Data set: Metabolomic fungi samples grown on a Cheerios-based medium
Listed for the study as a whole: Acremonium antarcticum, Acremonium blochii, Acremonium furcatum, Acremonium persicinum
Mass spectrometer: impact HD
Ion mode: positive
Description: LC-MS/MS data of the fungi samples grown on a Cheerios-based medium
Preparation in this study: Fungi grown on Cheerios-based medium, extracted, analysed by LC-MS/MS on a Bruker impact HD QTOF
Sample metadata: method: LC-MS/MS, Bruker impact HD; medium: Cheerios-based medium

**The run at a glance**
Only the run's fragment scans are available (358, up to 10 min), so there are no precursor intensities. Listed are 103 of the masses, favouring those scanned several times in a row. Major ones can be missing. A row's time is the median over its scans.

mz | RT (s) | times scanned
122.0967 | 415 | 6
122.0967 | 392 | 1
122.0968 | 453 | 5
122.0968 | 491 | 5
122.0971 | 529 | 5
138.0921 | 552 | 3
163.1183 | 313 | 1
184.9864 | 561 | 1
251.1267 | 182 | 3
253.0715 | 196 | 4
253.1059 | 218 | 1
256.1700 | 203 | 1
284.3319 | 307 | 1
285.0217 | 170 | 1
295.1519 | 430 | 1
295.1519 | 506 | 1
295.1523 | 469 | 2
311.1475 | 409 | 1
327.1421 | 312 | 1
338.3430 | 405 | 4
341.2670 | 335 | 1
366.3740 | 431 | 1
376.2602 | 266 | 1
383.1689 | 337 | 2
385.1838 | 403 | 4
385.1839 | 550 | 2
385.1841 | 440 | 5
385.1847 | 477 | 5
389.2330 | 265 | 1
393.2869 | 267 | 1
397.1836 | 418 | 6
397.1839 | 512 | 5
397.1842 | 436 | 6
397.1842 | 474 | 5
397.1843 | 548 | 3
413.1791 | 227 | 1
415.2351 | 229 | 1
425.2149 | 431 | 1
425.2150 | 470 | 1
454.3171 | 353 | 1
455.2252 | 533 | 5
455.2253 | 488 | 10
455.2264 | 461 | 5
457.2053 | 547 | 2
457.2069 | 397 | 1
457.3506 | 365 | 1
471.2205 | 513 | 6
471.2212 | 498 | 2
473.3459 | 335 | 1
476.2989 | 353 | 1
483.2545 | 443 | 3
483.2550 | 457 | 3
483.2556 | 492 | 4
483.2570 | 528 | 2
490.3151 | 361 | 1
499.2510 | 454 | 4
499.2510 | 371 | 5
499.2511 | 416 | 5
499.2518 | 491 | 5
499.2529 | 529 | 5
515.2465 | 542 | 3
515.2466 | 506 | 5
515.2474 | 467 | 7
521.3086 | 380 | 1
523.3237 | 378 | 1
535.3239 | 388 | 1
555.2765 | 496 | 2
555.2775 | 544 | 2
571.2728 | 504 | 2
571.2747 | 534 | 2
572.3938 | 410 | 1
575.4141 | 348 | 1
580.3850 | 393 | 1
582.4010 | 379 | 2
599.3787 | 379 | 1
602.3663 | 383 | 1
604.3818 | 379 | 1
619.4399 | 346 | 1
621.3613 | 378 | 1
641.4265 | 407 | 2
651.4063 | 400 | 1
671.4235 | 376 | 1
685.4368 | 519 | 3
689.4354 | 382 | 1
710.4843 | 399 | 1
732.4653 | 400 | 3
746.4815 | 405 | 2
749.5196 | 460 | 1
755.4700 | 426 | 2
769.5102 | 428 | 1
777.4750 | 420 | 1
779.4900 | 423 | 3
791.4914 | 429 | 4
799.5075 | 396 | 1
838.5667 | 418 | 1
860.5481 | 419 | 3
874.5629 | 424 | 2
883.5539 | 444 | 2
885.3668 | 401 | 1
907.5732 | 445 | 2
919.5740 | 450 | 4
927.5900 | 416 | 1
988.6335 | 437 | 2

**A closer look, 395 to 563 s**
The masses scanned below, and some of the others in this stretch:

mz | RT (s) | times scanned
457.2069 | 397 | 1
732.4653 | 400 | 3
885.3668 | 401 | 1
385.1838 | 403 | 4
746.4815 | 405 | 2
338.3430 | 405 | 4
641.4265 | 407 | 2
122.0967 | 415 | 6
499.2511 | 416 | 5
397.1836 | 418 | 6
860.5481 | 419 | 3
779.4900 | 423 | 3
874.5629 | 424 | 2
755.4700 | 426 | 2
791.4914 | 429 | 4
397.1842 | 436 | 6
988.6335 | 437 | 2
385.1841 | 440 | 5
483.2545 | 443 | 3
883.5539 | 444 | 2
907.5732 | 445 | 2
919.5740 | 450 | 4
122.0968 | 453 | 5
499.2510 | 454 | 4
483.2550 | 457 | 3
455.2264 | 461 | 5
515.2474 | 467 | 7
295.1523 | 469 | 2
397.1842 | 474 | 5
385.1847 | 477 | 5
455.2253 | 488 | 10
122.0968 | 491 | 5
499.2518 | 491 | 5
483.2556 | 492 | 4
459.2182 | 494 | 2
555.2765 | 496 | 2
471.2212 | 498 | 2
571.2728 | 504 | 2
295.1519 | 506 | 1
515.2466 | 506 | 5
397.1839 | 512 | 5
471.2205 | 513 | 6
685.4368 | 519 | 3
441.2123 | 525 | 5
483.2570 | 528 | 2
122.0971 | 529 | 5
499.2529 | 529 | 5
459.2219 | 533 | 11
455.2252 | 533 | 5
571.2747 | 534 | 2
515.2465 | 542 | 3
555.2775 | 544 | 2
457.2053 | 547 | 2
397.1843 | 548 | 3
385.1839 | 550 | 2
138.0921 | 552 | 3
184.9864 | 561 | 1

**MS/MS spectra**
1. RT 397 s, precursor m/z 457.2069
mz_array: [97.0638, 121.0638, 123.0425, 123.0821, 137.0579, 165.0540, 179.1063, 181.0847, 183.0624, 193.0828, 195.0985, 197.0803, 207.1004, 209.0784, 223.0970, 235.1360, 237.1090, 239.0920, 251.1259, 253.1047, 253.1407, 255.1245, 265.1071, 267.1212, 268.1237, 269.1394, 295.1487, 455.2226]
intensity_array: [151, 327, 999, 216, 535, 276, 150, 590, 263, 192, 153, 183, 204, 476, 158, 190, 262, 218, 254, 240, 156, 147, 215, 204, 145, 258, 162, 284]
Likely formula C20H34O10 ([M+Na]+, ion C20H34NaO10+). This scan alone may not settle the call. Estimated probability 0.78.

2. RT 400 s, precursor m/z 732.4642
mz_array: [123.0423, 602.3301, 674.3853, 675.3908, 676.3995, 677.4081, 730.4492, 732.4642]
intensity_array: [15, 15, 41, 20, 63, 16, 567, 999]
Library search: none. Formula candidates: C39H67NNaO10+ 0.09. Neutral losses: C4H8 to 676.3995.

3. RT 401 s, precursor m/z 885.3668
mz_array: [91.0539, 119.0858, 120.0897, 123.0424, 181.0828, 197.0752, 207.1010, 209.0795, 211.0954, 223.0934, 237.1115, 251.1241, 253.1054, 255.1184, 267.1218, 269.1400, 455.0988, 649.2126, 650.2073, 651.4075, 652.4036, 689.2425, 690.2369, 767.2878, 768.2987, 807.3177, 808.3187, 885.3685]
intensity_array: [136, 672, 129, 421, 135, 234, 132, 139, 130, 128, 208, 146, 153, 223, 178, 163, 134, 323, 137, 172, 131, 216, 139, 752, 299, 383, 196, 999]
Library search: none. Formula: undetermined. Neutral losses: C6H6 to 807.3177. Small ions: 119.0858 C9H11+, 91.0539 C7H7+.

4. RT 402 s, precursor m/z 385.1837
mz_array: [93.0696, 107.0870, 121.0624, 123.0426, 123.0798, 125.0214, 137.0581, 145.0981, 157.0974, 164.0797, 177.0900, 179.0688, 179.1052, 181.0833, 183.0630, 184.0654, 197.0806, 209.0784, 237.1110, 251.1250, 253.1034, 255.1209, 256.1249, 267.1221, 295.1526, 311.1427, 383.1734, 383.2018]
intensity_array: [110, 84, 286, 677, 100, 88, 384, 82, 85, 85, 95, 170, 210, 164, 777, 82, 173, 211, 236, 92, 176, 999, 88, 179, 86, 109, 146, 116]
Ion formula probably C17H30NaO8+. Estimated probability 0.60.

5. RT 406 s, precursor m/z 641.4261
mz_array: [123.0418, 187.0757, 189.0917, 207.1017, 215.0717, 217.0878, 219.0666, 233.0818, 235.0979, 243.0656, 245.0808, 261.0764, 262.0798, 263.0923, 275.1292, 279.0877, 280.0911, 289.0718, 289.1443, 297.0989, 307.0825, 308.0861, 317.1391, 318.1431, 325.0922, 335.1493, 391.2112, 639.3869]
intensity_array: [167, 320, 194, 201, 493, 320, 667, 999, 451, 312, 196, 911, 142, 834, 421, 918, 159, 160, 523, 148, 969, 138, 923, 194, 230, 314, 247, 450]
Ion formula probably C35H61O10+. Another ion of the same compound would help confirm this. Estimated probability 0.61.

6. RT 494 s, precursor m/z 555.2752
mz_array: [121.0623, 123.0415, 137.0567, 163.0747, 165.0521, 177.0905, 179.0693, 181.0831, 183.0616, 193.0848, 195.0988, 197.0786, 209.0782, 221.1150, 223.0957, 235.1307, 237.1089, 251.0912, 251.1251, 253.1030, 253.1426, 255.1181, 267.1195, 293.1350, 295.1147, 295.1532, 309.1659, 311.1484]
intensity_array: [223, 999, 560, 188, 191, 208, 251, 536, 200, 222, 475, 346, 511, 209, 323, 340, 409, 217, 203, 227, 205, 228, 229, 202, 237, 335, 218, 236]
Ion formula probably C26H44NaO11+. This scan alone may not settle the call. Estimated probability 0.62.

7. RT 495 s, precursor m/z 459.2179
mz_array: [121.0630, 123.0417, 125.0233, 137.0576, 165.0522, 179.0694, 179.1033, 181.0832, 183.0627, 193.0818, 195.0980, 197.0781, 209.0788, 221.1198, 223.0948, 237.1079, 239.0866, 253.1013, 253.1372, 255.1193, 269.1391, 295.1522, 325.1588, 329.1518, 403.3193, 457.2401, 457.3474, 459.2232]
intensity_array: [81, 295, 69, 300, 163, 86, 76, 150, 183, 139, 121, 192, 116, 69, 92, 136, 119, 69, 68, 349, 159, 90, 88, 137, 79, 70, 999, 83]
Probably not a sample metabolite as such: magnesium adduct ion, MgC16H38N3O8Cl+. Estimated probability 0.85.

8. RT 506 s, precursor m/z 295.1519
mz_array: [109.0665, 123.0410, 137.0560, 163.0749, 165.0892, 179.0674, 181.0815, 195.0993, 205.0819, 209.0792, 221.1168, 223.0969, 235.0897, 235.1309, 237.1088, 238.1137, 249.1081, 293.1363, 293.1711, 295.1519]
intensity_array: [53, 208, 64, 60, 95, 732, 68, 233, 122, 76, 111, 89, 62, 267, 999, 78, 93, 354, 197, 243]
Ion formula probably C14H24NaO5+. Estimated probability 0.80.
Ranked candidates for C14H24O5 [M+Na]+: 1,2-bis[(4S)-2,2-dimethyl-1,3-dioxolan-4-yl]but-3-en-2-ol, C=CC(O)(CC1COC(C)(C)O1)C1COC(C)(C)O1 (0.16); not listed (0.84)

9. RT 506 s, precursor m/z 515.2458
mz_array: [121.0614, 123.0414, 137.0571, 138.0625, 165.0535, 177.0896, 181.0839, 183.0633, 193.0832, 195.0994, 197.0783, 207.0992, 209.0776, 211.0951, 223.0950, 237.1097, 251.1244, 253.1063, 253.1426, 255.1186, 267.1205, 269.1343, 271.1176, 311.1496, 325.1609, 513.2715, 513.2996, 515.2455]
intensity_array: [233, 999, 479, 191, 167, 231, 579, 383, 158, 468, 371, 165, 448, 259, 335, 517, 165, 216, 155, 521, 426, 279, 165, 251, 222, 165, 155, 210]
Likely formula C23H40O11 ([M+Na]+, ion C23H40NaO11+). This scan alone may not settle the call. Estimated probability 0.70.

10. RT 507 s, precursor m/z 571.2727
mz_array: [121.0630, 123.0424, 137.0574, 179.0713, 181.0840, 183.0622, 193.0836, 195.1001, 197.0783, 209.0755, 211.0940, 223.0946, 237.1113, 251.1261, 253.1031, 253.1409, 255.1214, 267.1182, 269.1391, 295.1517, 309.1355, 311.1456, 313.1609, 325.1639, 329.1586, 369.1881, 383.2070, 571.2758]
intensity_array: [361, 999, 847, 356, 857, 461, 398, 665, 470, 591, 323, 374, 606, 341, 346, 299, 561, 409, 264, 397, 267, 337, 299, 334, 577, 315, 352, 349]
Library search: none. Formula candidates: C26H44NaO12+ 0.14.

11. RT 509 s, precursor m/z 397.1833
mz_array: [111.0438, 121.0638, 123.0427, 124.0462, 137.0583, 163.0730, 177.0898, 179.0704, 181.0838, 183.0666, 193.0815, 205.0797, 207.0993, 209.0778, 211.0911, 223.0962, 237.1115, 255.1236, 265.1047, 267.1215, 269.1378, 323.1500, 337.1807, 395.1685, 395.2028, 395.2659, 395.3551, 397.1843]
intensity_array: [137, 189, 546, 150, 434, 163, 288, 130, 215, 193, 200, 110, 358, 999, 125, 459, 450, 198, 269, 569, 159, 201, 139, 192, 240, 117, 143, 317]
Ion formula probably C18H30NaO8+. This scan alone may not settle the call. Estimated probability 0.70.

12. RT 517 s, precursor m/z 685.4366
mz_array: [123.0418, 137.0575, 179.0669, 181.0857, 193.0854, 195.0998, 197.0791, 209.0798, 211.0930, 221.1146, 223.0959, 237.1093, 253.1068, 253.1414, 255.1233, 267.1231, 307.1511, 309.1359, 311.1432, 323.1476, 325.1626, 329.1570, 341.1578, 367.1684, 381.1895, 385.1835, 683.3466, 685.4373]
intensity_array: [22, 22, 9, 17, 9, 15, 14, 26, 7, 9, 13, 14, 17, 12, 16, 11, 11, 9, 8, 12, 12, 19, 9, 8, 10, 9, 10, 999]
Composition C42H63NaO4P+; not identified further. Another ion of the same compound would help confirm this.

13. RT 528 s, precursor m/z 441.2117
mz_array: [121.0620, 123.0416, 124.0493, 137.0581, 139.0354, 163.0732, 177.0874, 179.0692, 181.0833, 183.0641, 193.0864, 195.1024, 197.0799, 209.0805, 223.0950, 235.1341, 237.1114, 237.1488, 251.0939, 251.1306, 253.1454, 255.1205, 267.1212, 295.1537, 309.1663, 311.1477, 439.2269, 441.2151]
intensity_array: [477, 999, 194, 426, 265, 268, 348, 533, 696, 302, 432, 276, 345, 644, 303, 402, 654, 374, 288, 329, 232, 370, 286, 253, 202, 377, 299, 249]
Likely formula C20H34O9 ([M+Na]+, ion C20H34NaO9+). This scan alone may not settle the call. Estimated probability 0.75.

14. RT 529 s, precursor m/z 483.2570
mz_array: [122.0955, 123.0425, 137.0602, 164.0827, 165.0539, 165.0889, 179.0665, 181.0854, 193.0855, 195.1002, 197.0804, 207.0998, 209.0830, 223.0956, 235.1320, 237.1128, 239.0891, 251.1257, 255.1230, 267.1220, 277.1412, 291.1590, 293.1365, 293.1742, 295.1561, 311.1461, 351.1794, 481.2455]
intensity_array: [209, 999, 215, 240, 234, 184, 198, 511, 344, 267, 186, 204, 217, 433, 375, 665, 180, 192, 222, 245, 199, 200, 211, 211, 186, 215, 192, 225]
Ion formula probably C23H40NaO9+. This scan alone may not settle the call. Estimated probability 0.64.

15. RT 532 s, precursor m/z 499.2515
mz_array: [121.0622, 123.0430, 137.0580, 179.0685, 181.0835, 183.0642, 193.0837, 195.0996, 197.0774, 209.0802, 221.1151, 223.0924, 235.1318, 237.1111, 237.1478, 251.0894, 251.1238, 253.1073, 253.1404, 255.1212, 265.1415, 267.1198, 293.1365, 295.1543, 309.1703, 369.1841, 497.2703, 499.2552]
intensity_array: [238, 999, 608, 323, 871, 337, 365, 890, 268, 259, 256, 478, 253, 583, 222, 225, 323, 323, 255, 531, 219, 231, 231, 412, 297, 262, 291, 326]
Peaks explained: 309.1703 C17H25O5+, 253.1073 C13H17O5+, 251.1238 C12H20NaO4+, 223.0924 C10H16NaO4+. Ion formula probably C23H40NaO10+. Estimated probability 0.52.

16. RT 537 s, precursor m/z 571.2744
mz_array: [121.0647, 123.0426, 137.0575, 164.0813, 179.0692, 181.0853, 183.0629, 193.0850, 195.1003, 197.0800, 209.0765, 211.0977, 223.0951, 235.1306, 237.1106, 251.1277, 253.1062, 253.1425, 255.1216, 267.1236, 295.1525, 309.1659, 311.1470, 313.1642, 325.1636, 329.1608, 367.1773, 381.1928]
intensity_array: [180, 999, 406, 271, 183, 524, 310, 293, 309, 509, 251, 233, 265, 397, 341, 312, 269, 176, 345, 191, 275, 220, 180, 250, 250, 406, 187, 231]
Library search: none. Formula candidates: C26H44NaO12+ 0.09.

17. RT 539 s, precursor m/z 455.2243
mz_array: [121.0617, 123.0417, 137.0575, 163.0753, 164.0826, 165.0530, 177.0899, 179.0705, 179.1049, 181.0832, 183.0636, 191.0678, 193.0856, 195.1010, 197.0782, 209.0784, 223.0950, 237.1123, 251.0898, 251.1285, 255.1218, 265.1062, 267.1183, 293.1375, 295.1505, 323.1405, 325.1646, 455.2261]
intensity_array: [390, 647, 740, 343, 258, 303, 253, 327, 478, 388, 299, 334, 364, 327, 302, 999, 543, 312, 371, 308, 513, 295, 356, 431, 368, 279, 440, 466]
Likely formula C21H36O9 ([M+Na]+, ion C21H36NaO9+). This scan alone may not settle the call. Estimated probability 0.77.

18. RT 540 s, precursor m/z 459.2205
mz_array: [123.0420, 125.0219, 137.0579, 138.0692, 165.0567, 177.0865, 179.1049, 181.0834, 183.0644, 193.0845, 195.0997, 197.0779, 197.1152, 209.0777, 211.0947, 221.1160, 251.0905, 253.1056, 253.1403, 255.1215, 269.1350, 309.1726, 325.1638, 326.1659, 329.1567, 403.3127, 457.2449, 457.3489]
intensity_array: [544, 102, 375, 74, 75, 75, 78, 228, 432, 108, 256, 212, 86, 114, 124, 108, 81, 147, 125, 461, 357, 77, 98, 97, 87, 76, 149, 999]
Probably not a sample metabolite as such: magnesium adduct ion, MgC16H38N3O8Cl+. Estimated probability 0.85.

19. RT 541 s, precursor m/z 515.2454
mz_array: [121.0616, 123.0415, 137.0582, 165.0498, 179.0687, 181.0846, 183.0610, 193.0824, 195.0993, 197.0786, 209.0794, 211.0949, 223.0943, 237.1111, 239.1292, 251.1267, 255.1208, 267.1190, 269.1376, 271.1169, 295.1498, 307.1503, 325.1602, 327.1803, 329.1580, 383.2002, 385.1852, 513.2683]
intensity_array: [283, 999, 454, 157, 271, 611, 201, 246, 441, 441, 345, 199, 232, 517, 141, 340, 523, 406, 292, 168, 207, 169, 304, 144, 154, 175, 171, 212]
Ion formula probably C21H35N6O9+. This spectrum alone may not be enough to confirm it. Estimated probability 0.73.

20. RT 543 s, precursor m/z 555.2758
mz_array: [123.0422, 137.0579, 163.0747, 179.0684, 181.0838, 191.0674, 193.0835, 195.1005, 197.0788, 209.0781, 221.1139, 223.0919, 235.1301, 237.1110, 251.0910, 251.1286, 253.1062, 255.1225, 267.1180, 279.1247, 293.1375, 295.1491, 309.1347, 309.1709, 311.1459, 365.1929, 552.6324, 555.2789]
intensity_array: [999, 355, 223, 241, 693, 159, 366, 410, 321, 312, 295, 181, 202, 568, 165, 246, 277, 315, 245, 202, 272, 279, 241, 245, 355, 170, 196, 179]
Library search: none. Formula candidates: C26H44NaO11+ 0.11.

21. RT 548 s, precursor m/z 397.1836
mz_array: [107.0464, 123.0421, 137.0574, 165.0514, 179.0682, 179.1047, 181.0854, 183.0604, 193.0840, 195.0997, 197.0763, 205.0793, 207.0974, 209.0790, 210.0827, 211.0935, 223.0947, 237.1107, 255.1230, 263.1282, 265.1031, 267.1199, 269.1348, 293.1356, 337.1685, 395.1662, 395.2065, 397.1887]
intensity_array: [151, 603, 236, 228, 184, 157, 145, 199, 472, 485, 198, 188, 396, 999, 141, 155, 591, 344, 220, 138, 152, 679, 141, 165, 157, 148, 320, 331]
Likely formula C20H28O8 ([M+H]+, ion C20H29O8+). This scan alone may not settle the call. Estimated probability 0.74.
Ranked candidates for C20H28O8 [M+H]+: COC(=O)C=CC(=O)OC1OC2OC3(C)CCC4C(C)CCC(C1C)C24OO3 (0.28); not listed (0.72)

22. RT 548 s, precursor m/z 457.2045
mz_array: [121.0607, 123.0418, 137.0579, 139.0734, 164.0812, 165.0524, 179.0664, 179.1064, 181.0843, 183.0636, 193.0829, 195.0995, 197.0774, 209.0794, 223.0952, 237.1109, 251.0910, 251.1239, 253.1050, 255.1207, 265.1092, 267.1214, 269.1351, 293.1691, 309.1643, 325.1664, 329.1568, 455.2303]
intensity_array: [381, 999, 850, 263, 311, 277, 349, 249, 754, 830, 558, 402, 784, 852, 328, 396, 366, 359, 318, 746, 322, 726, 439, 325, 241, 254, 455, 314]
Likely formula C20H34O10 ([M+Na]+, ion C20H34NaO10+). This scan alone may not settle the call. Estimated probability 0.80.

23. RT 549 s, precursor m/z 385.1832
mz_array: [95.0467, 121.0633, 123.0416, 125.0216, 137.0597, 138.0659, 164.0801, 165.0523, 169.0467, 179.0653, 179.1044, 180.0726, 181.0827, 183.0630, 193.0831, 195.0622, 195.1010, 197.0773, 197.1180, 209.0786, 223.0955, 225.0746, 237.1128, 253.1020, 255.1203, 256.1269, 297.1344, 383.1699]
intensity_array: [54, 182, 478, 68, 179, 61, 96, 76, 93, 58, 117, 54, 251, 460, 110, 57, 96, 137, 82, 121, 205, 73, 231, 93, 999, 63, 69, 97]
Ion formula probably C17H30NaO8+. Estimated probability 0.60.

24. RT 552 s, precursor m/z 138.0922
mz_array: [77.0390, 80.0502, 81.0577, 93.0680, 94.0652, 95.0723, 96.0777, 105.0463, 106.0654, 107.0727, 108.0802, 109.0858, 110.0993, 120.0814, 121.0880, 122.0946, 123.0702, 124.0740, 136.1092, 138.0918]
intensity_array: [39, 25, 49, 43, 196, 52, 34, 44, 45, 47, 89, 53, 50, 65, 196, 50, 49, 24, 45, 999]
Fragments: 108.0802 C7H10N+, 94.0652 C6H8N+. Likely formula C8H11NO ([M+H]+, ion C8H12NO+). Estimated probability 0.89.

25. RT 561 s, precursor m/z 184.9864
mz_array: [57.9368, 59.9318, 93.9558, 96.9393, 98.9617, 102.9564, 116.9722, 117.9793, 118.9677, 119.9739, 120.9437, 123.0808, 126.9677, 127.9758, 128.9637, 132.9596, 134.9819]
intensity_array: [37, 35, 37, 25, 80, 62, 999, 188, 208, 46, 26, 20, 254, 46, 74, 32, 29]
Likely inorganic or metal-containing ion. Estimated probability 0.80.

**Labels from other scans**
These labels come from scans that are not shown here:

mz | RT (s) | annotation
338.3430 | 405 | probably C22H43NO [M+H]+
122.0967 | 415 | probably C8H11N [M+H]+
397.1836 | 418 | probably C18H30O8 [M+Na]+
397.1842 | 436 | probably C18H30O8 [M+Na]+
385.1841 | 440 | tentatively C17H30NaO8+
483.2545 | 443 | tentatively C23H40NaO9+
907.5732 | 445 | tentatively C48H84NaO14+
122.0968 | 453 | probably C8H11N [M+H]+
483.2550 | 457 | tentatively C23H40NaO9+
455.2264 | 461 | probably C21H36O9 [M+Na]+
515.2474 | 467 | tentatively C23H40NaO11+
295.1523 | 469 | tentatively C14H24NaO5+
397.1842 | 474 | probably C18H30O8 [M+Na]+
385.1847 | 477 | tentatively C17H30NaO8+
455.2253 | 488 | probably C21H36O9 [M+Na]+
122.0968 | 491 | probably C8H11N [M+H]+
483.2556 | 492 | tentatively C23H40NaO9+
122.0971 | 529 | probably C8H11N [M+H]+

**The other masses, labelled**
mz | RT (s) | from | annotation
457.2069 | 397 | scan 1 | probably C20H34O10 [M+Na]+
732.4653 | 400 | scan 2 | unknown
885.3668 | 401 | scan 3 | unknown
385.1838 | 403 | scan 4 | tentatively C17H30NaO8+
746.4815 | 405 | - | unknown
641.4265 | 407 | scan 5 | tentatively C35H61O10+
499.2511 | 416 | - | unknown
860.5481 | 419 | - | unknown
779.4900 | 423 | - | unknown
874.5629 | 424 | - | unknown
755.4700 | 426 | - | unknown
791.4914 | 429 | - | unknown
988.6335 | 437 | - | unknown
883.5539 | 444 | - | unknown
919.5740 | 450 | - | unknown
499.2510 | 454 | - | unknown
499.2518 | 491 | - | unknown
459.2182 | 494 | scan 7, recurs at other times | probably a magnesium adduct ion (perhaps background, or a peak's tail)
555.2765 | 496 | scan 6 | tentatively C26H44NaO11+
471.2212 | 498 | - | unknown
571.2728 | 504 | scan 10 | unknown
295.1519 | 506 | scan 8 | tentatively C14H24NaO5+
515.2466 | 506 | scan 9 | probably C23H40O11 [M+Na]+
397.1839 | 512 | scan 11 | tentatively C18H30NaO8+
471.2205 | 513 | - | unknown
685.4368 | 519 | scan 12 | probably C42H63NaO4P+
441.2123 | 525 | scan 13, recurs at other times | probably C20H34O9 [M+Na]+ (perhaps background, or a peak's tail)
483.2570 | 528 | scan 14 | tentatively C23H40NaO9+
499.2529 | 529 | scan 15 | tentatively C23H40NaO10+
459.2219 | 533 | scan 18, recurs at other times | probably a magnesium adduct ion (perhaps background, or a peak's tail)
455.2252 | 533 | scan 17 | probably C21H36O9 [M+Na]+
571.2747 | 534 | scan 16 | unknown
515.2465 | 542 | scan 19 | tentatively C21H35N6O9+
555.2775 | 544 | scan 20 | unknown
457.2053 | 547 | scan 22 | probably C20H34O10 [M+Na]+
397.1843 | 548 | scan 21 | probably C20H28O8 [M+H]+
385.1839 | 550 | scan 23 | tentatively C17H30NaO8+
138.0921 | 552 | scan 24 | probably C8H11NO [M+H]+
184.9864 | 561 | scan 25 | probably an inorganic or metal-containing ion